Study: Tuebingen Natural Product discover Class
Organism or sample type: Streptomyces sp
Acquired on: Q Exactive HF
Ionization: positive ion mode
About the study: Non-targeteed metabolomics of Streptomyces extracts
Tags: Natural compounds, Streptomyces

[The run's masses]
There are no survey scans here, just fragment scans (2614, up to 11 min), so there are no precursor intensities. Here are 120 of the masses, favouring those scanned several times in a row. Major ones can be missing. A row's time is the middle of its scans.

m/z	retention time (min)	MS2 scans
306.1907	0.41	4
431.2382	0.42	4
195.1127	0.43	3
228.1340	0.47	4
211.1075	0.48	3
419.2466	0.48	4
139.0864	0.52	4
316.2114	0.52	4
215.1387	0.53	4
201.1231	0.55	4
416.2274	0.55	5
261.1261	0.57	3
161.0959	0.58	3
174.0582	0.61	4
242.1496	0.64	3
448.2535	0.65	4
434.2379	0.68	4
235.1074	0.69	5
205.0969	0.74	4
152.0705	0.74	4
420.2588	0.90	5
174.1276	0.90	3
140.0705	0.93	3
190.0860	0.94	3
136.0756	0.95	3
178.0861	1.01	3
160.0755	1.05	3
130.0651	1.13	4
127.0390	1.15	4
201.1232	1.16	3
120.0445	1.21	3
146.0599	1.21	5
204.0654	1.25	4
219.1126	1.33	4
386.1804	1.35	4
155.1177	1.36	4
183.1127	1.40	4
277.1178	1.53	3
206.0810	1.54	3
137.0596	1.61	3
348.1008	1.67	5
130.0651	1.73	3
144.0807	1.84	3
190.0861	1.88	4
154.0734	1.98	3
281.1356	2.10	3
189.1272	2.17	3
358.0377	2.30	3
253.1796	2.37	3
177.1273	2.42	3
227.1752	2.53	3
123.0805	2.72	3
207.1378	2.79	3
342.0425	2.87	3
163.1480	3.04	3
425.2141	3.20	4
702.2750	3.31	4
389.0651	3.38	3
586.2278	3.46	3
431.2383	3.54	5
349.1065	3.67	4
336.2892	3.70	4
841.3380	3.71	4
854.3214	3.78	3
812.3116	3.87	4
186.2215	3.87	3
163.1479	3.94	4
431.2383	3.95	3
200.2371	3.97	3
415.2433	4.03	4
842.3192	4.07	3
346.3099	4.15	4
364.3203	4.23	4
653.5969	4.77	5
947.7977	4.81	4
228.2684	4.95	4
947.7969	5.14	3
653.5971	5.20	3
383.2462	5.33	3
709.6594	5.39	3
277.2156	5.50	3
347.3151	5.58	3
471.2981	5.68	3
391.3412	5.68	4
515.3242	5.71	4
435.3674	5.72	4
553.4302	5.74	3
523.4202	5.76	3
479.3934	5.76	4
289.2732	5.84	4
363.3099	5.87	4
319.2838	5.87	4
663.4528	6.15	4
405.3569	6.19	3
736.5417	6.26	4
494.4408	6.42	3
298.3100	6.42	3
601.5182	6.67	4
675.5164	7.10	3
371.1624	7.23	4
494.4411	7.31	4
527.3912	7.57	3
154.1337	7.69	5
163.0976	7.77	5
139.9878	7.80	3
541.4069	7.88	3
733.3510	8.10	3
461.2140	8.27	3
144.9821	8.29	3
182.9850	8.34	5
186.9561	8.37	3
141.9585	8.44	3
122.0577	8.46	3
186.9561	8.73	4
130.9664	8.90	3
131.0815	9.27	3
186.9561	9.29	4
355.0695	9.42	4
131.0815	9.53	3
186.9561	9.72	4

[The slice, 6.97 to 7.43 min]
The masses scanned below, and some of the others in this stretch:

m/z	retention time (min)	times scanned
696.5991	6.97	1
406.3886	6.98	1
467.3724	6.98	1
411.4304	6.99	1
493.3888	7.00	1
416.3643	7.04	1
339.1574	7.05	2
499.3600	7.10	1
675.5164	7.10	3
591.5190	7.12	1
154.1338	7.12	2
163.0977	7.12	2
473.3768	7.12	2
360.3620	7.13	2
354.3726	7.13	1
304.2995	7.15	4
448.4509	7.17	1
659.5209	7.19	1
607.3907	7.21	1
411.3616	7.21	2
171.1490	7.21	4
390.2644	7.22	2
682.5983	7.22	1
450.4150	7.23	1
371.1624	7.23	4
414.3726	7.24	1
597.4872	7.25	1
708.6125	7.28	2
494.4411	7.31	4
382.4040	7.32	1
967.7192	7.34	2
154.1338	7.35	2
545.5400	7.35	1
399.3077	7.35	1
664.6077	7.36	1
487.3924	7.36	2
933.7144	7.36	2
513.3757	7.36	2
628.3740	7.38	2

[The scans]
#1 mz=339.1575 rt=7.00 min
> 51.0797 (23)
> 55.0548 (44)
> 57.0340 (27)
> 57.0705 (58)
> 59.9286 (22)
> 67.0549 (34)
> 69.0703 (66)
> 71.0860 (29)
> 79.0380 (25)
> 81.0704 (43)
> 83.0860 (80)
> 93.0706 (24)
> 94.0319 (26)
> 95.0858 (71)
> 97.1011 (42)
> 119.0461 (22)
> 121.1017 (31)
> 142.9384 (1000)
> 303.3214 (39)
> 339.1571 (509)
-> Low-mass fragments fit 95.0858 C7H11+, 83.0860 C6H11+, 69.0703 C5H9+.

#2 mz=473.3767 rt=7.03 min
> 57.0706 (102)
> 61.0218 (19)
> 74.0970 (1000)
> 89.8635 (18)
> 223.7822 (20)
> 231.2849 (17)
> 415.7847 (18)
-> Low-mass fragments fit 74.0970 C4H12N+. Candidate ion formulas, none certain: C26H53N2O3S+ 0.20.

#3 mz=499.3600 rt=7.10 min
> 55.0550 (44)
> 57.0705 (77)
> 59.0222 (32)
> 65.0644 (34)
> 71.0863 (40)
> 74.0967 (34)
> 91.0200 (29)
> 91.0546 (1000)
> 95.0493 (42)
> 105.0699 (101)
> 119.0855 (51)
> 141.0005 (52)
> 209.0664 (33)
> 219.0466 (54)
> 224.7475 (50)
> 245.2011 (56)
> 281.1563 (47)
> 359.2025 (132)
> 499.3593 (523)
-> Low-mass fragments fit 119.0855 C9H11+, 105.0699 C8H9+, 91.0546 C7H7+. Often a marker: 91.0546 (benzyl or tropylium); isomers are possible.

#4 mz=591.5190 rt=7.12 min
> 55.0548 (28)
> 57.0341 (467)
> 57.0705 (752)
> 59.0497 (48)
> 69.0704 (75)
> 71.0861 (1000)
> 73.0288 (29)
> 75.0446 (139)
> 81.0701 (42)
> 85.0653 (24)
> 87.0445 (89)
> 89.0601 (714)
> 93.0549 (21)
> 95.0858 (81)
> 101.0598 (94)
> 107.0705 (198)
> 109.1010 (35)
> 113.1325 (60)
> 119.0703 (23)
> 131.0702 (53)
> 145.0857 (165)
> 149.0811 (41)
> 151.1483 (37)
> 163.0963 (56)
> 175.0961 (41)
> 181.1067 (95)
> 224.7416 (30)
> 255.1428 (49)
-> Low-mass fragments fit 145.0857 C7H13O3+, 131.0702 C6H11O3+, 113.1325 C8H17+, 107.0705 C4H11O3+, 101.0598 C5H9O2+, 95.0858 C7H11+, 89.0601 C4H9O2+, 87.0445 C4H7O2+, 75.0446 C3H7O2+, 71.0861 C5H11+, 69.0704 C5H9+. Often a marker: 89.0601 (polyethylene glycol unit); isomers are possible.

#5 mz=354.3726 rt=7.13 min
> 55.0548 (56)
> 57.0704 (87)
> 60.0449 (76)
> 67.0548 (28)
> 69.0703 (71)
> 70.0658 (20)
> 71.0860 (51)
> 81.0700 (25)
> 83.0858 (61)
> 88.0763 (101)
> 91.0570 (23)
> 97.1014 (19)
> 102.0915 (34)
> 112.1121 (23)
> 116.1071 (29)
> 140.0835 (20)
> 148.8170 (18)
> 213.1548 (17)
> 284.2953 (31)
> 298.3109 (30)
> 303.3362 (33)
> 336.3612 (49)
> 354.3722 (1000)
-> Likely formula C23H47NO ([M+H]+, ion C23H48NO+). Estimated probability 0.89.
Peak formulas, by exact mass:
- 55.0548: C4H7+
- 57.0704: C4H9+
- 60.0449: C2H6NO+
- 67.0548: C5H7+
- 69.0703: C5H9+
- 70.0658: C4H8N+
- 71.0860: C5H11+
- 81.0700: C6H9+
- 83.0858: C6H11+
- 88.0763: C4H10NO+
- 97.1014: C7H13+
- 102.0915: C5H12NO+
- 112.1121: C7H14N+
- 116.1071: C6H14NO+
- 284.2953: C18H38NO+ loss of C5H10
- 298.3109: C19H40NO+ loss of C4H8
- 354.3722: C23H48NO+ (precursor)

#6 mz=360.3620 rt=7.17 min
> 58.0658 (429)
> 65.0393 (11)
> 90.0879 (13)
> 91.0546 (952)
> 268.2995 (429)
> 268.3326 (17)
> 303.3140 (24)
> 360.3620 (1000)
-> Cetalkonium, CCCCCCCCCCCCCCCC[N+](C)(C)Cc1ccccc1 or a close isomer (C25H46N, [M]+). Estimated probability 0.97.
Peak formulas, by exact mass:
- 58.0658: C3H8N+
- 91.0546: C7H7+
- 268.2995: C18H38N+ loss of C7H8
- 360.3620: C25H46N+ (precursor)

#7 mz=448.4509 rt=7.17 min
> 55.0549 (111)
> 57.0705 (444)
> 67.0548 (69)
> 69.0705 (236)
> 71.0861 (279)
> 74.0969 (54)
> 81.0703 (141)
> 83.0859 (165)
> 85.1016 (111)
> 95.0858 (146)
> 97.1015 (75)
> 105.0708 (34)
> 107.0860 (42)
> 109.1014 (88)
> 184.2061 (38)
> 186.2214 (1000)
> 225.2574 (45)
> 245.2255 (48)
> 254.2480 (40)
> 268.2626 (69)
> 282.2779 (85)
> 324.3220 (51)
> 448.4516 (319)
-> [M+H]+ of C30H57NO; a weak lead is N-dodecyloctadeca-9,12-dienamide, CCCCCC=CCC=CCCCCCCCC(=O)NCCCCCCCCCCCC or something close to it. Estimated probability 0.51.
Peak formulas, by exact mass:
- 55.0549: C4H7+
- 57.0705: C4H9+
- 67.0548: C5H7+
- 69.0705: C5H9+
- 71.0861: C5H11+
- 74.0969: C4H12N+
- 81.0703: C6H9+
- 83.0859: C6H11+
- 85.1016: C6H13+
- 95.0858: C7H11+
- 97.1015: C7H13+
- 107.0860: C8H11+
- 109.1014: C8H13+
- 186.2214: C12H28N+
- 225.2574: C16H33+
- 448.4516: C30H58NO+ (precursor)

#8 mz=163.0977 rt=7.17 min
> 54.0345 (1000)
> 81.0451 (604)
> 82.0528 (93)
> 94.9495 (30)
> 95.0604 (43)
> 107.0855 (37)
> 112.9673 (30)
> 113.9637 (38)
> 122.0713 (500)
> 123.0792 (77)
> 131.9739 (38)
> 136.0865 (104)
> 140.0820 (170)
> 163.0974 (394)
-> Ion formula C8H11N4+; adduct and structure open. Estimated probability 1.00.
Peak formulas, by exact mass:
- 54.0345: C3H4N+
- 81.0451: C4H5N2+ loss of C4H6N2
- 95.0604: C5H7N2+ loss of C3H4N2
- 122.0713: C6H8N3+ loss of C2H3N
- 136.0865: C7H10N3+ loss of HCN
- 163.0974: C8H11N4+ (precursor)

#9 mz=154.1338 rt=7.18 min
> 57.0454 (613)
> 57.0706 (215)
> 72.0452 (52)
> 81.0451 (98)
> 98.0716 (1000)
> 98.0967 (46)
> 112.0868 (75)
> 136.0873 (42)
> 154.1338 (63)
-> Likely formula C8H15N3 ([M+H]+, ion C8H16N3+). Estimated probability 0.95.
Peak formulas, by exact mass:
- 57.0454: C2H5N2+ loss of C6H11N
- 57.0706: C4H9+ loss of C4H7N3
- 81.0451: C4H5N2+ loss of C4H11N
- 98.0716: C4H8N3+ loss of C4H8
- 98.0967: C6H12N+ loss of C2H4N2
- 112.0868: C5H10N3+ loss of C3H6
- 154.1338: C8H16N3+ (precursor)

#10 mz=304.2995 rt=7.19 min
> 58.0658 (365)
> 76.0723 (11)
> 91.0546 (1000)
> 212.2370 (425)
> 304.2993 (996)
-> Benzododecinium, CCCCCCCCCCCC[N+](C)(C)Cc1ccccc1 or a close isomer (C21H38N, [M]+). Estimated probability 0.97.
Peak formulas, by exact mass:
- 58.0658: C3H8N+
- 91.0546: C7H7+
- 212.2370: C14H30N+ loss of C7H8
- 304.2993: C21H38N+ (precursor)

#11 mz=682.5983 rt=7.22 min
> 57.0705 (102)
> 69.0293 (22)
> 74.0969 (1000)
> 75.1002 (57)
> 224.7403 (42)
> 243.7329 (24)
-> Low-mass fragments fit 74.0969 C4H12N+. Candidate ion formulas, none certain: C41H80NO6+ 0.49.

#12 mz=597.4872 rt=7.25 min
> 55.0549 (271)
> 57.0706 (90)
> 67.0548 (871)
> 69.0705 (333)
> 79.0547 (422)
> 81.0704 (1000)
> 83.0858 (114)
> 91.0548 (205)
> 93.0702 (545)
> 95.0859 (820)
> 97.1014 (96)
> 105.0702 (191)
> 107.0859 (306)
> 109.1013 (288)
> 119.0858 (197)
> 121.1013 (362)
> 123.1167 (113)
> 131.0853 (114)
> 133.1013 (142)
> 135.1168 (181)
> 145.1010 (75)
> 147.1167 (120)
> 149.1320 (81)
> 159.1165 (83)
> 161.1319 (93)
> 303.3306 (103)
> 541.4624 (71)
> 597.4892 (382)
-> Best ion formula, uncertain: C39H65O4+.
Peak formulas, by exact mass:
- 55.0549: C4H7+
- 57.0706: C4H9+
- 67.0548: C5H7+
- 69.0705: C5H9+
- 79.0547: C6H7+
- 81.0704: C6H9+
- 83.0858: C6H11+
- 91.0548: C7H7+
- 93.0702: C7H9+
- 95.0859: C7H11+
- 97.1014: C7H13+
- 105.0702: C8H9+
- 107.0859: C8H11+
- 109.1013: C8H13+
- 119.0858: C9H11+
- 121.1013: C9H13+
- 123.1167: C9H15+
- 131.0853: C10H11+
- 133.1013: C10H13+
- 135.1168: C10H15+
- 145.1010: C11H13+
- 147.1167: C11H15+
- 149.1320: C11H17+
- 159.1165: C12H15+
- 161.1319: C12H17+
- 541.4624: C36H61O3+ loss of C3H4O
- 597.4892: C39H65O4+ (precursor)

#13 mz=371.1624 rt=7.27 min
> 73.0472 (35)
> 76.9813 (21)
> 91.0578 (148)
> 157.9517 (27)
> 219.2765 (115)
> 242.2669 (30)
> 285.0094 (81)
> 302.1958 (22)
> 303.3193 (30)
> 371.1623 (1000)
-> Likely siloxane background ion. This scan alone may not settle the call. Estimated probability 0.93.

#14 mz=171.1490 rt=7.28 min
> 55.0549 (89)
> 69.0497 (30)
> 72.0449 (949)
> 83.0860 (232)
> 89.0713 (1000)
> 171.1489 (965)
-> Likely formula C9H18N2O ([M+H]+, ion C9H19N2O+). Estimated probability 0.91.
Structure candidates for C9H18N2O [M+H]+, most likely first:
- 3-Cyclohexyl-1,1-dimethylurea, CN(C)C(=O)NC1CCCCC1: 28%
- none of these: 72%
Peak formulas, by exact mass:
- 55.0549: C4H7+
- 72.0449: C3H6NO+ loss of C6H13N
- 83.0860: C6H11+ loss of C3H8N2O
- 89.0713: C3H9N2O+ loss of C6H10
- 171.1489: C9H19N2O+ (precursor)

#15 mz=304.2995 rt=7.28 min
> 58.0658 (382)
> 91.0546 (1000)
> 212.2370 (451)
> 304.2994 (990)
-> Benzododecinium, CCCCCCCCCCCC[N+](C)(C)Cc1ccccc1 or a close isomer (C21H38N, [M]+). Estimated probability 0.97.
Peak formulas, by exact mass:
- 58.0658: C3H8N+
- 91.0546: C7H7+
- 212.2370: C14H30N+ loss of C7H8
- 304.2994: C21H38N+ (precursor)

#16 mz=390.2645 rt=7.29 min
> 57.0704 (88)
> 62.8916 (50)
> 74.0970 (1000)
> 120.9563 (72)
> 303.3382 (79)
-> Low-mass fragments fit 74.0970 C4H12N+, 57.0704 C4H9+. Candidate ion formulas, none certain: C23H36NO4+ 0.11.

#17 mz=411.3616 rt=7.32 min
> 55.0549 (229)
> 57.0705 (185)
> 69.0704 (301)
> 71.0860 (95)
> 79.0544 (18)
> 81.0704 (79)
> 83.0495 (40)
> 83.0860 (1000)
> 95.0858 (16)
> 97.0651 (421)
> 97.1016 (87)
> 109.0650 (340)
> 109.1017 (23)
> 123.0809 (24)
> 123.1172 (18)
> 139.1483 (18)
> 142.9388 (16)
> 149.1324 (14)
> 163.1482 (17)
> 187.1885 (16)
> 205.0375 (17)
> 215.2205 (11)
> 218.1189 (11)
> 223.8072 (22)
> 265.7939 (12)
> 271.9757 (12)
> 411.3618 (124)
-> Tentatively Stigmasta-4,22-dien-3-one, CCC(C=CC(C)C1CCC2C3CCC4=CC(=O)CCC4(C)C3CCC12C)C(C)C (C29H46O, [M+H]+). Estimated probability 0.59. Likely class: Steroids and steroid derivatives.
Structure candidates for C29H46O [M+H]+, most likely first:
- Stigmasta-4,22-dien-3-one, CCC(C=CC(C)C1CCC2C3CCC4=CC(=O)CCC4(C)C3CCC12C)C(C)C: 59%
- none of these: 41%
Peak formulas, by exact mass:
- 55.0549: C4H7+
- 57.0705: C4H9+
- 69.0704: C5H9+
- 71.0860: C5H11+
- 81.0704: C6H9+
- 83.0495: C5H7O+
- 83.0860: C6H11+
- 97.0651: C6H9O+
- 97.1016: C7H13+
- 109.0650: C7H9O+
- 411.3618: C29H47O+ (precursor)

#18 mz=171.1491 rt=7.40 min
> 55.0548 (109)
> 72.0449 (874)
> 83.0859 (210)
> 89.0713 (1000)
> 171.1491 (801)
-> Likely formula C9H18N2O ([M+H]+, ion C9H19N2O+). Estimated probability 0.91.
Structure candidates for C9H18N2O [M+H]+, most likely first:
- 3-Cyclohexyl-1,1-dimethylurea, CN(C)C(=O)NC1CCCCC1: 28%
- none of these: 72%
Peak formulas, by exact mass:
- 55.0548: C4H7+
- 72.0449: C3H6NO+ loss of C6H13N
- 83.0859: C6H11+ loss of C3H8N2O
- 89.0713: C3H9N2O+ loss of C6H10
- 171.1491: C9H19N2O+ (precursor)

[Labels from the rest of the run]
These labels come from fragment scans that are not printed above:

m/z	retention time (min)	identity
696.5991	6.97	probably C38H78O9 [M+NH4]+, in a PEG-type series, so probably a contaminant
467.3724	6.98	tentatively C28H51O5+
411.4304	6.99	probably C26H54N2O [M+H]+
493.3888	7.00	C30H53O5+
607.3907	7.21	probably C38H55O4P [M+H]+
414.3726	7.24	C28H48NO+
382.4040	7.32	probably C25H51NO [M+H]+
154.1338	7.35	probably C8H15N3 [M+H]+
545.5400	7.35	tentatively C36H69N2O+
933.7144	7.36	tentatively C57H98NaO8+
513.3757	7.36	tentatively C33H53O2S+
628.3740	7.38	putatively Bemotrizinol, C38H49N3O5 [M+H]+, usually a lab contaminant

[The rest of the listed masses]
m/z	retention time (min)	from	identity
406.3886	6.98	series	likely a PEG-type polymer or detergent, in a series with steps of C2H4O
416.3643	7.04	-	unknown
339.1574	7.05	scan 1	unknown
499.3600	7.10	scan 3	unknown
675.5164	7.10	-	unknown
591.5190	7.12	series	likely a PEG-type polymer or detergent, in a series with steps of C2H4O
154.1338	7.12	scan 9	probably C8H15N3 [M+H]+
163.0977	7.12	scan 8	C8H11N4+
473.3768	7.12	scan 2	unknown
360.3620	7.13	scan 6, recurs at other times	Cetalkonium or an isomer, C25H46N [M]+, usually a lab contaminant (perhaps background, or a peak's tail)
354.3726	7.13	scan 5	probably C23H47NO [M+H]+
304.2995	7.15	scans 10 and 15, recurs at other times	Benzododecinium or an isomer, C21H38N [M]+, usually a lab contaminant (perhaps background, or a peak's tail)
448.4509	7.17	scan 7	tentatively N-dodecyloctadeca-9,12-dienamide or an isomer, C30H57NO [M+H]+
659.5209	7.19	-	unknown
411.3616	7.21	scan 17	tentatively Stigmasta-4,22-dien-3-one, C29H46O [M+H]+
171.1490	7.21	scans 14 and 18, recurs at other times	probably C9H18N2O [M+H]+ (perhaps background, or a peak's tail)
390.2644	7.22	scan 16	unknown
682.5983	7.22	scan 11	unknown
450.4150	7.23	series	likely a PEG-type polymer or detergent, in a series with steps of C2H4O
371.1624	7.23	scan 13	probably a siloxane background ion
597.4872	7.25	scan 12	tentatively C39H65O4+
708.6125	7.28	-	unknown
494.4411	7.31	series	likely a PEG-type polymer or detergent, in a series with steps of C2H4O
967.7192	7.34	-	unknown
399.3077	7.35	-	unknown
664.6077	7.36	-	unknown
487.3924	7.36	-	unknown